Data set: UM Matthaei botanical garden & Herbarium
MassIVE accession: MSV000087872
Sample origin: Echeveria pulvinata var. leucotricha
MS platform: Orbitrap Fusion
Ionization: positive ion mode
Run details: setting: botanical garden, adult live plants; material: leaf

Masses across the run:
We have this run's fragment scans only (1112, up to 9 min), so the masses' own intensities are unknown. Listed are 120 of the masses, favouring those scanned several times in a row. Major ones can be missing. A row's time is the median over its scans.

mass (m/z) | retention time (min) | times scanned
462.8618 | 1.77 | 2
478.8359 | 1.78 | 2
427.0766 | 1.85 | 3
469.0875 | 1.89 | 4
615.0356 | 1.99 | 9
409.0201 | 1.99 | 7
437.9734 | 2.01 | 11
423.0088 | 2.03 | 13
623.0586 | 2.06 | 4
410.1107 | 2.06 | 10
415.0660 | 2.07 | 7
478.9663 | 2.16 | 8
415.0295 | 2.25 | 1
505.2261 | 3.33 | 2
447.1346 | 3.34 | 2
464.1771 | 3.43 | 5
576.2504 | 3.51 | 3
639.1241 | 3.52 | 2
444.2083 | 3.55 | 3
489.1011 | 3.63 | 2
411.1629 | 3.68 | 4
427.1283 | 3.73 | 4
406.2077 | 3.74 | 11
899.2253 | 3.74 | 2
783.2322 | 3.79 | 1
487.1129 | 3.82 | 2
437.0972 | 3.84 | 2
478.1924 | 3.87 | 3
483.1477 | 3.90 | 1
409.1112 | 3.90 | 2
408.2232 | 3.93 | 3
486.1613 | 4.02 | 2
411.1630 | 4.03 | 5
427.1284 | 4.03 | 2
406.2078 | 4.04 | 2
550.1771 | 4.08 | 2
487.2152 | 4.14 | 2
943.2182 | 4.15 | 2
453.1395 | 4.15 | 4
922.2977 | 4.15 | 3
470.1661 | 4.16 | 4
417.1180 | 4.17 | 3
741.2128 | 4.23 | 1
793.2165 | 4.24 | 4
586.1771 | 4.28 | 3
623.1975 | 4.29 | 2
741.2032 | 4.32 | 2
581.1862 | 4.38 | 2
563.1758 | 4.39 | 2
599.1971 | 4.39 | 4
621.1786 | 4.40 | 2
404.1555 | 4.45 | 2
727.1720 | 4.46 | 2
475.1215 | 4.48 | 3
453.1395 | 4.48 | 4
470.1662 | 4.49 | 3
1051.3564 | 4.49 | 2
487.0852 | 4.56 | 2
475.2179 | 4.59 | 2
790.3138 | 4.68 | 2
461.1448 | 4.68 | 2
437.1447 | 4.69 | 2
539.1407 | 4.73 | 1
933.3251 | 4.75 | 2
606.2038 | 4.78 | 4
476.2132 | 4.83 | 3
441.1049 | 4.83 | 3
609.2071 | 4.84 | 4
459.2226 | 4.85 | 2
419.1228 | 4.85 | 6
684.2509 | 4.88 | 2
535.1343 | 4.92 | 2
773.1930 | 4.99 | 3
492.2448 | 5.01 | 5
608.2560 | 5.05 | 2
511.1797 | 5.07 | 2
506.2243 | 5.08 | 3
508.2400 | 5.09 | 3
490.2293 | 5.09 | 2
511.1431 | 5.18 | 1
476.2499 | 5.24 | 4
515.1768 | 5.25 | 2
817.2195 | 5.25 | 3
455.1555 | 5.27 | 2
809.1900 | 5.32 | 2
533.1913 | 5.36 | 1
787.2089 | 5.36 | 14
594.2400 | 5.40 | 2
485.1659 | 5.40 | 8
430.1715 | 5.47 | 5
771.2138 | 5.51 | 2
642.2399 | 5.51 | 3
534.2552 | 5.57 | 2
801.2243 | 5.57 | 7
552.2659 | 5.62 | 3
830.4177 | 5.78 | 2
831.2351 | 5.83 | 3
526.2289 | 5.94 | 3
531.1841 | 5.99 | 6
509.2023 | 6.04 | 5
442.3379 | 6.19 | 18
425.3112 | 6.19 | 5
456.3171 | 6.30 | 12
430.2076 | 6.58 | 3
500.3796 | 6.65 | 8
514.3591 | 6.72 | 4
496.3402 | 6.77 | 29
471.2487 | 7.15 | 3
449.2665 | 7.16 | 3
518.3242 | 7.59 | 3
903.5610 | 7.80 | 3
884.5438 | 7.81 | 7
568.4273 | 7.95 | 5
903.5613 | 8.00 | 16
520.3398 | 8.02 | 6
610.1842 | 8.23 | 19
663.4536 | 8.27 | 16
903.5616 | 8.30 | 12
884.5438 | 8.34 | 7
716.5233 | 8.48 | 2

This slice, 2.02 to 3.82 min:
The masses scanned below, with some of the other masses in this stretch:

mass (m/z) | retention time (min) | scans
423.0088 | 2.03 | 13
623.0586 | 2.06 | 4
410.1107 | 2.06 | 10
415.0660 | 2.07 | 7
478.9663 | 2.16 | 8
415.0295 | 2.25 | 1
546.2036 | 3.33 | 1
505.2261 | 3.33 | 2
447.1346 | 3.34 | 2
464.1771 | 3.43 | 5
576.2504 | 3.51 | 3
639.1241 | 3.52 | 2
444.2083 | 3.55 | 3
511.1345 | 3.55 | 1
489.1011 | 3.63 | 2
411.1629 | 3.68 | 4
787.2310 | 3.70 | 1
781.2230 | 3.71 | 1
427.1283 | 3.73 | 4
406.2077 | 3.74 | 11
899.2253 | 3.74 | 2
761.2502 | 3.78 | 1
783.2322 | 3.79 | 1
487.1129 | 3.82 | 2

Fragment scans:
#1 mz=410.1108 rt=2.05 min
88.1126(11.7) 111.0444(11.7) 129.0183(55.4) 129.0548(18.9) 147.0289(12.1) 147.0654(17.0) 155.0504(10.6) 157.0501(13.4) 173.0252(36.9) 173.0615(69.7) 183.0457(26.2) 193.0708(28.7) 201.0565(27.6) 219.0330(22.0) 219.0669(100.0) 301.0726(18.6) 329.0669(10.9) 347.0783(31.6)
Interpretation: By mass alone: 157.0501 C7H9O4+, 147.0654 C6H11O4+, 129.0548 C6H9O3+, 111.0444 C6H7O2+, 88.1126 C5H14N+.

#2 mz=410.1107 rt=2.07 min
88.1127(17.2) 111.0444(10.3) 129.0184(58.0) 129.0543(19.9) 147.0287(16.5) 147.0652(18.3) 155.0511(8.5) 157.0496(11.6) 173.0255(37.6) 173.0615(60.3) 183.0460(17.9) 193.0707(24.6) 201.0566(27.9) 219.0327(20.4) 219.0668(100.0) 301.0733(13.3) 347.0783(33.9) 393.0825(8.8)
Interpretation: By mass alone: 129.0184 C5H5O4+, 111.0444 C6H7O2+, 88.1127 C5H14N+.

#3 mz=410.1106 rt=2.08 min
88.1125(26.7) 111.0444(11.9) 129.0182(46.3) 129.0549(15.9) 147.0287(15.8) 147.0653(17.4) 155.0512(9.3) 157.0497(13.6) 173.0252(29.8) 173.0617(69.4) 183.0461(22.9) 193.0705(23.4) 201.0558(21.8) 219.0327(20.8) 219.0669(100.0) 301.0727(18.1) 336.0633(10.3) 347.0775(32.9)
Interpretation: By mass alone: 129.0549 C6H9O3+, 111.0444 C6H7O2+, 88.1125 C5H14N+.

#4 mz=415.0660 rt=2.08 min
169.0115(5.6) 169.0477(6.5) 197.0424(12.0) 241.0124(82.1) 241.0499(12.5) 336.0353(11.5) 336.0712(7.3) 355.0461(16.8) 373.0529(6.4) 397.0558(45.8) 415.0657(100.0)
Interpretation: Losses from the precursor: H2O to 397.0558, C2H4O2 to 355.0461.

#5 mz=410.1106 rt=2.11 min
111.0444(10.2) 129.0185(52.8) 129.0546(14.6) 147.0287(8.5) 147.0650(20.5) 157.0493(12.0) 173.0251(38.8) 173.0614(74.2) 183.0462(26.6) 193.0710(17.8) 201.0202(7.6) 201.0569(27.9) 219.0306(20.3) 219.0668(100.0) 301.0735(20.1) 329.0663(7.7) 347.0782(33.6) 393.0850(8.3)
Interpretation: By mass alone: 129.0546 C6H9O3+, 129.0185 C5H5O4+, 111.0444 C6H7O2+.

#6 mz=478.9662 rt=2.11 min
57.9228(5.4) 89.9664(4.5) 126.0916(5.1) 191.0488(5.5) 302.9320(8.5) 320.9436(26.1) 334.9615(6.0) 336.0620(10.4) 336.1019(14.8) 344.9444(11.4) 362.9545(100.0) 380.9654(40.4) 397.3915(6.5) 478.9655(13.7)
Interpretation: Reads as inorganic or metal-containing ion.

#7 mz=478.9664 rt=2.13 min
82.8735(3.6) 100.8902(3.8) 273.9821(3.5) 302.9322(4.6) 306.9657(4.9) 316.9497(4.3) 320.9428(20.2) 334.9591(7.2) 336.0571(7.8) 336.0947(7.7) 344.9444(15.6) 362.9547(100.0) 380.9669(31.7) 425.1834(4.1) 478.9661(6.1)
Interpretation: Reads as inorganic or metal-containing ion.

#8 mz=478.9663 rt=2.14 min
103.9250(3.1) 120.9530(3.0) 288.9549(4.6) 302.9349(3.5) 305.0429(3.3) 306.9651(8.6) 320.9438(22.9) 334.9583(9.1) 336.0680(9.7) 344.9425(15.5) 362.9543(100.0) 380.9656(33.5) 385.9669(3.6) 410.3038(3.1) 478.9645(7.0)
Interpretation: Reads as inorganic or metal-containing ion.

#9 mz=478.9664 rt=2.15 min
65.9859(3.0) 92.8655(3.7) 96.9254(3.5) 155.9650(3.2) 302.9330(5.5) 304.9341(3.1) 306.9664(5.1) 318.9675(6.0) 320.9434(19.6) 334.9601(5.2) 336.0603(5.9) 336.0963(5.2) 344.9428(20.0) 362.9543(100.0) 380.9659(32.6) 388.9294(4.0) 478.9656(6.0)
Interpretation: Reads as inorganic or metal-containing ion.

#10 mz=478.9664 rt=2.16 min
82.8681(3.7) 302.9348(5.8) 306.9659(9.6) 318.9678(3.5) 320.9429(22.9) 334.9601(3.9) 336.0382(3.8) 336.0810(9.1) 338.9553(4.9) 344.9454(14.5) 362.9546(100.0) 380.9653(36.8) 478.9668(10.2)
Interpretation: Reads as inorganic or metal-containing ion.

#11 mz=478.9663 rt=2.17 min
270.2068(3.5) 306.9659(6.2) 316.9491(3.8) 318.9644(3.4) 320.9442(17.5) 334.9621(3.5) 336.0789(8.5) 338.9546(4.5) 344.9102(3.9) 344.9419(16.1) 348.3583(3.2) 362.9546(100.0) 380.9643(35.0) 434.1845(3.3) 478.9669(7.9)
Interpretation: Reads as inorganic or metal-containing ion.

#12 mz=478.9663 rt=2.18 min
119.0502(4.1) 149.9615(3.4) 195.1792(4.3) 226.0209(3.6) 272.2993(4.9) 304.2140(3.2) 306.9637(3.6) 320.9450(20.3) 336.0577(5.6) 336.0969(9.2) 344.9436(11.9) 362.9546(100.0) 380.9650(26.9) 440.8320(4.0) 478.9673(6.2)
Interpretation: Reads as inorganic or metal-containing ion.

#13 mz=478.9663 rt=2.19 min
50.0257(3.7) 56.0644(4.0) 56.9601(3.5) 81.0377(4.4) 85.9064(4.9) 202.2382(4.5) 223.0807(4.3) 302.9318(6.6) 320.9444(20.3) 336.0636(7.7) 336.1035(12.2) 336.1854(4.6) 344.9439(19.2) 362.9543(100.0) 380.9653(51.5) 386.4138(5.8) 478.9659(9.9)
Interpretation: Reads as inorganic or metal-containing ion.

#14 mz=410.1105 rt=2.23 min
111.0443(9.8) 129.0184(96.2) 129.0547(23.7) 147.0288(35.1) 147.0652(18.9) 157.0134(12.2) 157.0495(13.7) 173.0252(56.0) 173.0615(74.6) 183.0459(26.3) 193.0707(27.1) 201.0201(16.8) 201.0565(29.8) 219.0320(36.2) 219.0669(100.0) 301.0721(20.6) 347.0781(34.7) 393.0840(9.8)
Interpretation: By mass alone: 157.0134 C6H5O5+, 129.0547 C6H9O3+, 129.0184 C5H5O4+, 111.0443 C6H7O2+.

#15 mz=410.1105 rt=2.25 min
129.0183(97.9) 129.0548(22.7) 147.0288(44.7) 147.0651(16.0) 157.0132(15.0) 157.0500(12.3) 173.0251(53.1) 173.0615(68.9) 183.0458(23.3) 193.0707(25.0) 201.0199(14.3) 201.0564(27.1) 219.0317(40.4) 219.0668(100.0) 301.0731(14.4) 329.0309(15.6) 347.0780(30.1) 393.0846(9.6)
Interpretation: By mass alone: 157.0500 C7H9O4+, 129.0548 C6H9O3+.

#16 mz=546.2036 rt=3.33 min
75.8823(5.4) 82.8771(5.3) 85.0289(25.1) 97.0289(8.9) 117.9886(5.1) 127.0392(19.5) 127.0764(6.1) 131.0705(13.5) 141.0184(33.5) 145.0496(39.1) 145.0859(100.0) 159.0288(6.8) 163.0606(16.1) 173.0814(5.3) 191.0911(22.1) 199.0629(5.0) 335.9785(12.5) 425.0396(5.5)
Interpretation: Likely formula C20H32O16 ([M+NH4]+, ion C20H36NO16+).
Assigned peaks: m/z 85.0289 C4H5O2+; m/z 97.0289 C5H5O2+; m/z 127.0392 C6H7O3+; m/z 127.0764 C7H11O2+; m/z 131.0705 C6H11O3+; m/z 141.0184 C6H5O4+; m/z 145.0496 C6H9O4+; m/z 145.0859 C7H13O3+; m/z 159.0288 C6H7O5+; m/z 163.0606 C6H11O5+; m/z 173.0814 C8H13O4+; m/z 191.0911 C8H15O5+

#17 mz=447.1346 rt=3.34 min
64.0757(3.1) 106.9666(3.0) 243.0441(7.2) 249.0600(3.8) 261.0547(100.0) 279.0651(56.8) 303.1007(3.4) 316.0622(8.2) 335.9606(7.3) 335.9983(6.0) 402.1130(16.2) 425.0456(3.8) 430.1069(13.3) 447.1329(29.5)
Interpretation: Ranked ion formulas (unconfirmed): C20H23N4O6S+, score 0.17. Losses from the precursor: CH3NO to 402.1130.

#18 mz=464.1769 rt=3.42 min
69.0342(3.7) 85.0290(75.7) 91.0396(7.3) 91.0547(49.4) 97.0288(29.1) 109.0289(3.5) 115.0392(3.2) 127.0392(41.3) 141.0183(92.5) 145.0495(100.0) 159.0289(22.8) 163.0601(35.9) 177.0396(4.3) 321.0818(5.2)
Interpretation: Likely formula C19H26O12 ([M+NH4]+, ion C19H30NO12+).
Assigned peaks: m/z 85.0290 C4H5O2+; m/z 91.0396 C3H7O3+; m/z 91.0547 C7H7+; m/z 97.0288 C5H5O2+; m/z 127.0392 C6H7O3+; m/z 141.0183 C6H5O4+; m/z 145.0495 C6H9O4+; m/z 159.0289 C6H7O5+; m/z 163.0601 C6H11O5+; m/z 177.0396 C6H9O6+; m/z 321.0818 C12H17O10+

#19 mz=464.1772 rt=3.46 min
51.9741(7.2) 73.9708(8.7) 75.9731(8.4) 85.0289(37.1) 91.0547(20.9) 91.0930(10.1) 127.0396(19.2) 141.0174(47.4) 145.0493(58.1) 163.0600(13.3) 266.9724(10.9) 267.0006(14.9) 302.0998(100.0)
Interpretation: Likely formula C19H26O12 ([M+NH4]+, ion C19H30NO12+).
Assigned peaks: m/z 85.0289 C4H5O2+; m/z 91.0547 C7H7+; m/z 127.0396 C6H7O3+; m/z 145.0493 C6H9O4+; m/z 163.0600 C6H11O5+; m/z 302.0998 C13H18O8+•

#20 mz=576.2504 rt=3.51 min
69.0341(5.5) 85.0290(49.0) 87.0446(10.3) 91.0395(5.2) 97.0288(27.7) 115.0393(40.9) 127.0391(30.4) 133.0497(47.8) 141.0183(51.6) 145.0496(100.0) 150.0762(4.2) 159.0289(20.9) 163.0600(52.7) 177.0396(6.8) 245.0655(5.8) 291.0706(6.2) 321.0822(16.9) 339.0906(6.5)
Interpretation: Likely formula C22H38O16 ([M+NH4]+, ion C22H42NO16+).
Assigned peaks: m/z 69.0341 C4H5O+; m/z 85.0290 C4H5O2+; m/z 87.0446 C4H7O2+; m/z 91.0395 C3H7O3+; m/z 97.0288 C5H5O2+; m/z 115.0393 C5H7O3+; m/z 127.0391 C6H7O3+; m/z 133.0497 C5H9O4+; m/z 141.0183 C6H5O4+; m/z 145.0496 C6H9O4+; m/z 150.0762 C5H12NO4+; m/z 159.0289 C6H7O5+; m/z 163.0600 C6H11O5+; m/z 177.0396 C6H9O6+; m/z 245.0655 C10H13O7+

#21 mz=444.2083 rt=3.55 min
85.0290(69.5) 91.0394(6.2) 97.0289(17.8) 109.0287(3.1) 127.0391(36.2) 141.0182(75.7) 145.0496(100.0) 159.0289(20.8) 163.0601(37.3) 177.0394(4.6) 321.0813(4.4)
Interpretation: Likely formula C17H30O12 ([M+NH4]+, ion C17H34NO12+). Class: Fatty Acyls.
Assigned peaks: m/z 85.0290 C4H5O2+; m/z 91.0394 C3H7O3+; m/z 97.0289 C5H5O2+; m/z 127.0391 C6H7O3+; m/z 141.0182 C6H5O4+; m/z 145.0496 C6H9O4+; m/z 159.0289 C6H7O5+; m/z 163.0601 C6H11O5+; m/z 177.0394 C6H9O6+

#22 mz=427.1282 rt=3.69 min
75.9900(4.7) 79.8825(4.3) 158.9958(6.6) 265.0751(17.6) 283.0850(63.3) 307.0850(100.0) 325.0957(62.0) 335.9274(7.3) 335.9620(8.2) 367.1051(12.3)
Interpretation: Ranked ion formulas (unconfirmed): C17H23N4O7S+, score 0.25. Losses from the precursor: C6H10O5 to 265.0751.

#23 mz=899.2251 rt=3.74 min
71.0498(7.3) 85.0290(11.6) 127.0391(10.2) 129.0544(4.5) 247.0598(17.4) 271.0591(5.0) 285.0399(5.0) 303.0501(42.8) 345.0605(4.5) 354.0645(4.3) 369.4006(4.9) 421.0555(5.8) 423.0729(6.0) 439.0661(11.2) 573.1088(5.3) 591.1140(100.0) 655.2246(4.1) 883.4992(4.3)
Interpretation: Likely formula C42H42O22 ([M+H]+, ion C42H43O22+).
Assigned peaks: m/z 71.0498 C4H7O+; m/z 85.0290 C4H5O2+; m/z 127.0391 C6H7O3+; m/z 129.0544 C6H9O3+; m/z 247.0598 C13H11O5+; m/z 285.0399 C15H9O6+; m/z 303.0501 C15H11O7+; m/z 345.0605 C17H13O8+; m/z 421.0555 C22H13O9+; m/z 423.0729 C22H15O9+; m/z 439.0661 C22H15O10+; m/z 573.1088 C23H25O17+; m/z 591.1140 C30H23O13+
Possible structures for C42H42O22 [M+H]+ (probability): CC1OC(OCC2OC(Oc3c(-c4ccc(O)c(O)c4)oc4c(C5c6c(O)cc(O)cc6OC(c6ccc(O)c(O)c6)C5O)c(O)cc(O)c4c3=O)C(O)C(O)C2O)C(O)C(O)C1O (in silico), p=10%; not listed, p=90%

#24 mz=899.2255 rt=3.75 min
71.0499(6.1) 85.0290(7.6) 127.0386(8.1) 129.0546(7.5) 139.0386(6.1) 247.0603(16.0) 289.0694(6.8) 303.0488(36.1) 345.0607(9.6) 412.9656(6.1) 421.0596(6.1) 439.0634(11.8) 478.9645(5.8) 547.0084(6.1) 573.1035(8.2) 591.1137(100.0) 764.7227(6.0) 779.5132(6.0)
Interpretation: Likely formula C42H42O22 ([M+H]+, ion C42H43O22+).
Assigned peaks: m/z 71.0499 C4H7O+; m/z 85.0290 C4H5O2+; m/z 127.0386 C6H7O3+; m/z 129.0546 C6H9O3+; m/z 139.0386 C7H7O3+; m/z 247.0603 C13H11O5+; m/z 345.0607 C17H13O8+; m/z 573.1035 C30H21O12+; m/z 591.1137 C30H23O13+
Possible structures for C42H42O22 [M+H]+ (probability): CC1OC(OCC2OC(Oc3c(-c4ccc(O)c(O)c4)oc4c(C5c6c(O)cc(O)cc6OC(c6ccc(O)c(O)c6)C5O)c(O)cc(O)c4c3=O)C(O)C(O)C2O)C(O)C(O)C1O (in silico), p=10%; not listed, p=90%

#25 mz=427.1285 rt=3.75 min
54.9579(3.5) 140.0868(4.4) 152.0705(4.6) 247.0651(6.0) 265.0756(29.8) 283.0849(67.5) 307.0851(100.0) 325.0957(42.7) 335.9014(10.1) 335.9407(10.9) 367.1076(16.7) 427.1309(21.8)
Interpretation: Ranked ion formulas (unconfirmed): C17H23N4O7S+, score 0.51. If right, neutral C17H22N4O7S, [M+H]+. If C17H23N4O7S+: fragments: 367.1076 C15H19N4O5S+, 307.0851 C12H19O7S+, 283.0849 C10H19O7S+, 247.0651 C11H11N4OS+, 152.0705 C8H10NO2+. Losses from the precursor: C2H4O2 to 367.1076, C6H10O5 to 265.0756.

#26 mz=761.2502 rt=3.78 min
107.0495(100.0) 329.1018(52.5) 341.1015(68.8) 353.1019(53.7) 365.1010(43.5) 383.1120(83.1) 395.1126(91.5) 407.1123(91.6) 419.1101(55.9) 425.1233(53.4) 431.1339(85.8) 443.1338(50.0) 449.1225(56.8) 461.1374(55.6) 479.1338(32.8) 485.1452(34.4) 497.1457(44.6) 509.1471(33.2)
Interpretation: Likely formula C33H44O20 ([M+H]+, ion C33H45O20+).
Assigned peaks: m/z 107.0495 C7H7O+; m/z 329.1018 C18H17O6+; m/z 353.1019 C20H17O6+; m/z 395.1126 C22H19O7+; m/z 407.1123 C23H19O7+; m/z 431.1339 C22H23O9+; m/z 443.1338 C23H23O9+

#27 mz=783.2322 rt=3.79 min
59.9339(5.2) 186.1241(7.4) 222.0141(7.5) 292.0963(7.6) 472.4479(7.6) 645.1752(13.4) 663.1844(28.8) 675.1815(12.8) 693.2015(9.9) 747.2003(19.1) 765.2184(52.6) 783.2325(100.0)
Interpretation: Comes out with scan 26, and the two masses fit one molecule, C33H44O20, as [M+H]+ there and [M+Na]+ here. So this ion is probably C33H44NaO20+.

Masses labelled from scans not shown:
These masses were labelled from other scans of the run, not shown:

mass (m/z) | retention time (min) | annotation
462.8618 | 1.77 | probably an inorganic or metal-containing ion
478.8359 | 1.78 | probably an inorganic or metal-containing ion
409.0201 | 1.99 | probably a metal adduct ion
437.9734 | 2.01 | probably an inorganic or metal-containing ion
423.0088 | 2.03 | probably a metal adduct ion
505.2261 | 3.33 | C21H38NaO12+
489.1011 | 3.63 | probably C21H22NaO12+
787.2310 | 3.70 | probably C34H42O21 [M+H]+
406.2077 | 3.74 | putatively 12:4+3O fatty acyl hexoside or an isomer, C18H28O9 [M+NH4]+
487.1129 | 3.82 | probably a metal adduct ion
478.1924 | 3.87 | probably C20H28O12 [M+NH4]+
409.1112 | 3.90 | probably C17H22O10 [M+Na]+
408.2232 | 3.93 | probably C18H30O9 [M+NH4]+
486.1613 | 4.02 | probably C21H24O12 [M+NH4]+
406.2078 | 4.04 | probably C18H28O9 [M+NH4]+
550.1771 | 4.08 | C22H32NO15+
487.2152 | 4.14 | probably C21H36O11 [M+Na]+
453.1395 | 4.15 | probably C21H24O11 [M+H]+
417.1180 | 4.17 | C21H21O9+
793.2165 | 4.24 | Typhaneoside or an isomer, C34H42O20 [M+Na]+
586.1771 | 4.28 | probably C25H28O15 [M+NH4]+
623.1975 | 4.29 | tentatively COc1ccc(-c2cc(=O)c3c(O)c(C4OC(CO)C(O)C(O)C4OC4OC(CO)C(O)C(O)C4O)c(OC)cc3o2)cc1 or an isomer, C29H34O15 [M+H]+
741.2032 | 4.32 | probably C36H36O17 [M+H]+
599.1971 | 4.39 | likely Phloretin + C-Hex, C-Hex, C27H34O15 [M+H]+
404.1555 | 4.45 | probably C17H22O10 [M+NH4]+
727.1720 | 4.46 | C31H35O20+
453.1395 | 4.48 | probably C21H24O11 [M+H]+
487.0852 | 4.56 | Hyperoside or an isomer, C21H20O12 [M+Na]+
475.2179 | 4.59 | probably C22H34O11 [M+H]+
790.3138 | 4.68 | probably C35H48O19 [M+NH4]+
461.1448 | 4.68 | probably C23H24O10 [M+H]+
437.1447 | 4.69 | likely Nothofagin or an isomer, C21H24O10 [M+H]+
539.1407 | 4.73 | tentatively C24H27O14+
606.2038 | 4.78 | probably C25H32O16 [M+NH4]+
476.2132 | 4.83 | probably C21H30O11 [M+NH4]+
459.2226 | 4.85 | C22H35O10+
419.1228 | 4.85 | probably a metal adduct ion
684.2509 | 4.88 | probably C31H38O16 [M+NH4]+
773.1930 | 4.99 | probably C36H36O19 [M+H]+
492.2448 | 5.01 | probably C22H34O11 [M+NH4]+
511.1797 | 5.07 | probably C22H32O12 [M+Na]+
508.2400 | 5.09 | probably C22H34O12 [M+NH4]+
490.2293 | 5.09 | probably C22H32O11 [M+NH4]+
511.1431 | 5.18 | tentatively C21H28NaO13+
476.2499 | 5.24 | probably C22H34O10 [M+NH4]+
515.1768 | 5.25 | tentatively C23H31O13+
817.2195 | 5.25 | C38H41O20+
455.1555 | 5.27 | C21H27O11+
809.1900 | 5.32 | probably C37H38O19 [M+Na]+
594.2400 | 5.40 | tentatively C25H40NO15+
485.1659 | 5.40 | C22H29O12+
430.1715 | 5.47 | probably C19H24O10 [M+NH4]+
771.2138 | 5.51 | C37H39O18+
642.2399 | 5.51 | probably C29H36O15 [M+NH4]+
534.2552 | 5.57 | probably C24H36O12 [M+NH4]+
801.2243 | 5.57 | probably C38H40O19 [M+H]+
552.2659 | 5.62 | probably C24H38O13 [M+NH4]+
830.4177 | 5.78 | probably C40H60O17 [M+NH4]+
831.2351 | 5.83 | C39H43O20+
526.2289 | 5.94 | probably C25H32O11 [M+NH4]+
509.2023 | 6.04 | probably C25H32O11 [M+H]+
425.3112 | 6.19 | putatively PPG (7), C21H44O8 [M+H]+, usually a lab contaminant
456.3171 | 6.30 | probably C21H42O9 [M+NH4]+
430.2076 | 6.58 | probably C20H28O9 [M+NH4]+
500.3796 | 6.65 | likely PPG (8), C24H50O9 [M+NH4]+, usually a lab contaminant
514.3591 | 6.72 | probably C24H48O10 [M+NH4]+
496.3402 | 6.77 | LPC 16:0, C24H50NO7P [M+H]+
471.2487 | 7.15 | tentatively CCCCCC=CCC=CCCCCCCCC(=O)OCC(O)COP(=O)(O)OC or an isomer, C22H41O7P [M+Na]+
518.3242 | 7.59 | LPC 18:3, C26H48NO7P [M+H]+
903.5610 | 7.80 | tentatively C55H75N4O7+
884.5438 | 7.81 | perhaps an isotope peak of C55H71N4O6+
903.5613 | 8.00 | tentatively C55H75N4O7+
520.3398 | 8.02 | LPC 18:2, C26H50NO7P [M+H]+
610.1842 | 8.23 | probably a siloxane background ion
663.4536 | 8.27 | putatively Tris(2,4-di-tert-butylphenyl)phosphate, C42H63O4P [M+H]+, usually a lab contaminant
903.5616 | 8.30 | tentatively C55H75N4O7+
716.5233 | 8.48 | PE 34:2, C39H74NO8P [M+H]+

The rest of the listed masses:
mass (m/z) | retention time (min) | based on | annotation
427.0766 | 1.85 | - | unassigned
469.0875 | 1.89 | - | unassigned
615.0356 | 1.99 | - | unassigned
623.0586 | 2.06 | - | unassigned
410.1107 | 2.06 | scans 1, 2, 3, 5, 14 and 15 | unassigned
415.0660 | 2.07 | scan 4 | unassigned
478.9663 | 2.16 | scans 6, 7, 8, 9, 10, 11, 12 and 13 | probably an inorganic or metal-containing ion
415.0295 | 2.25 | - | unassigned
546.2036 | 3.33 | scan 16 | probably C20H32O16 [M+NH4]+
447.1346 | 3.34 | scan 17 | unassigned
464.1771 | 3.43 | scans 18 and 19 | probably C19H26O12 [M+NH4]+
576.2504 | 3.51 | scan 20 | probably C22H38O16 [M+NH4]+
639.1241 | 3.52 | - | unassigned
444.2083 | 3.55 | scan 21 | probably C17H30O12 [M+NH4]+
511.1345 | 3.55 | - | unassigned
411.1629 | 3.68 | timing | probably [M+Na]+ of the molecule that gives 406.2077 (putatively 12:4+3O fatty acyl hexoside or an isomer)
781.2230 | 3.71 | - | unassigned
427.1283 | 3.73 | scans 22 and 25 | unassigned
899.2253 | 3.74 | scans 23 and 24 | probably C42H42O22 [M+H]+
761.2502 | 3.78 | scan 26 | probably C33H44O20 [M+H]+
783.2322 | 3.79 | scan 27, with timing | probably [M+Na]+ of the molecule that gives 761.2502 (C33H44O20)
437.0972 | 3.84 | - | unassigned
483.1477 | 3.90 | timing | probably [M+Na]+ of the molecule that gives 478.1924 (C20H28O12)
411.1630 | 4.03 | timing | probably [M+Na]+ of the molecule that gives 406.2078 (C18H28O9)
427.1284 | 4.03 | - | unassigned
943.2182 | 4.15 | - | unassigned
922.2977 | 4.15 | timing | probably [2M+NH4]+ of the molecule that gives 453.1395 (C21H24O11)
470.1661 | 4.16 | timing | probably [M+NH4]+ of the molecule that gives 453.1395 (C21H24O11)
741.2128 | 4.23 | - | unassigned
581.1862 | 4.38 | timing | probably [M+H-H2O]+ of the molecule that gives 599.1971 (likely Phloretin + C-Hex, C-Hex)
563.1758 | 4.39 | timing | probably [M+H-2H2O]+ of the molecule that gives 599.1971 (likely Phloretin + C-Hex, C-Hex)
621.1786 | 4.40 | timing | probably [M+Na]+ of the molecule that gives 599.1971 (likely Phloretin + C-Hex, C-Hex)
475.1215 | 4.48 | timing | probably [M+Na]+ of the molecule that gives 453.1395 (C21H24O11)
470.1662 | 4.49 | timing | probably [M+NH4]+ of the molecule that gives 453.1395 (C21H24O11)
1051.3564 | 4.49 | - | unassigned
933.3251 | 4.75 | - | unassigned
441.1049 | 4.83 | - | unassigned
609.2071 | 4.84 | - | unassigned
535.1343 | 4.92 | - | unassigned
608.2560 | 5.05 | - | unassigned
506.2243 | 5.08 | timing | probably [M+NH4]+ of the molecule that gives 511.1797 (C22H32O12)
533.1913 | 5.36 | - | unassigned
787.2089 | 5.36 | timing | probably [M+H]+ of the molecule that gives 809.1900 (C37H38O19)
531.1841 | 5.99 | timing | probably [M+Na]+ of the molecule that gives 509.2023 (C25H32O11)
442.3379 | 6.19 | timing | probably [M+NH4]+ of the molecule that gives 425.3112 (putatively PPG (7)), usually a lab contaminant
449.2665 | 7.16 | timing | probably [M+H]+ of the molecule that gives 471.2487 (tentatively CCCCCC=CCC=CCCCCCCCC(=O)OCC(O)COP(=O)(O)OC or an isomer)
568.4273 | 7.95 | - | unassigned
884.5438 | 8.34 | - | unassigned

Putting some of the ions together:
- At 3.74 min, 2 masses probably come from one molecule, putatively 12:4+3O fatty acyl hexoside or an isomer (C18H28O9): 406.2077 [M+NH4]+ and 411.1629 [M+Na]+.
- At 3.78 min, 2 masses probably come from one molecule, C33H44O20: 761.2502 [M+H]+ and 783.2322 [M+Na]+.
- At 3.87 min, 2 masses probably come from one molecule, C20H28O12: 478.1924 [M+NH4]+ and 483.1477 [M+Na]+.
- At 4.04 min, 2 masses probably come from one molecule, C18H28O9: 406.2078 [M+NH4]+ and 411.1630 [M+Na]+.
- At 4.15 min, 3 masses probably come from one molecule, C21H24O11: 453.1395 [M+H]+, 470.1661 [M+NH4]+ and 922.2977 [2M+NH4]+.
- At 4.39 min, 4 masses probably come from one molecule, likely Phloretin + C-Hex, C-Hex (C27H34O15): 599.1971 [M+H]+, 621.1786 [M+Na]+, 581.1862 [M+H-H2O]+ and 563.1758 [M+H-2H2O]+.
- At 4.48 min, 3 masses probably come from one molecule, C21H24O11: 453.1395 [M+H]+, 475.1215 [M+Na]+ and 470.1662 [M+NH4]+.
- At 5.07 min, 2 masses probably come from one molecule, C22H32O12: 511.1797 [M+Na]+ and 506.2243 [M+NH4]+.
- At 5.32 min, 2 masses probably come from one molecule, C37H38O19: 809.1900 [M+Na]+ and 787.2089 [M+H]+.
- At 6.04 min, 2 masses probably come from one molecule, C25H32O11: 509.2023 [M+H]+ and 531.1841 [M+Na]+.
- At 6.19 min, 2 masses probably come from one molecule, putatively PPG (7) (C21H44O8), usually a lab contaminant: 425.3112 [M+H]+ and 442.3379 [M+NH4]+.
- At 7.15 min, 2 masses probably come from one molecule, tentatively CCCCCC=CCC=CCCCCCCCC(=O)OCC(O)COP(=O)(O)OC or an isomer (C22H41O7P): 471.2487 [M+Na]+ and 449.2665 [M+H]+.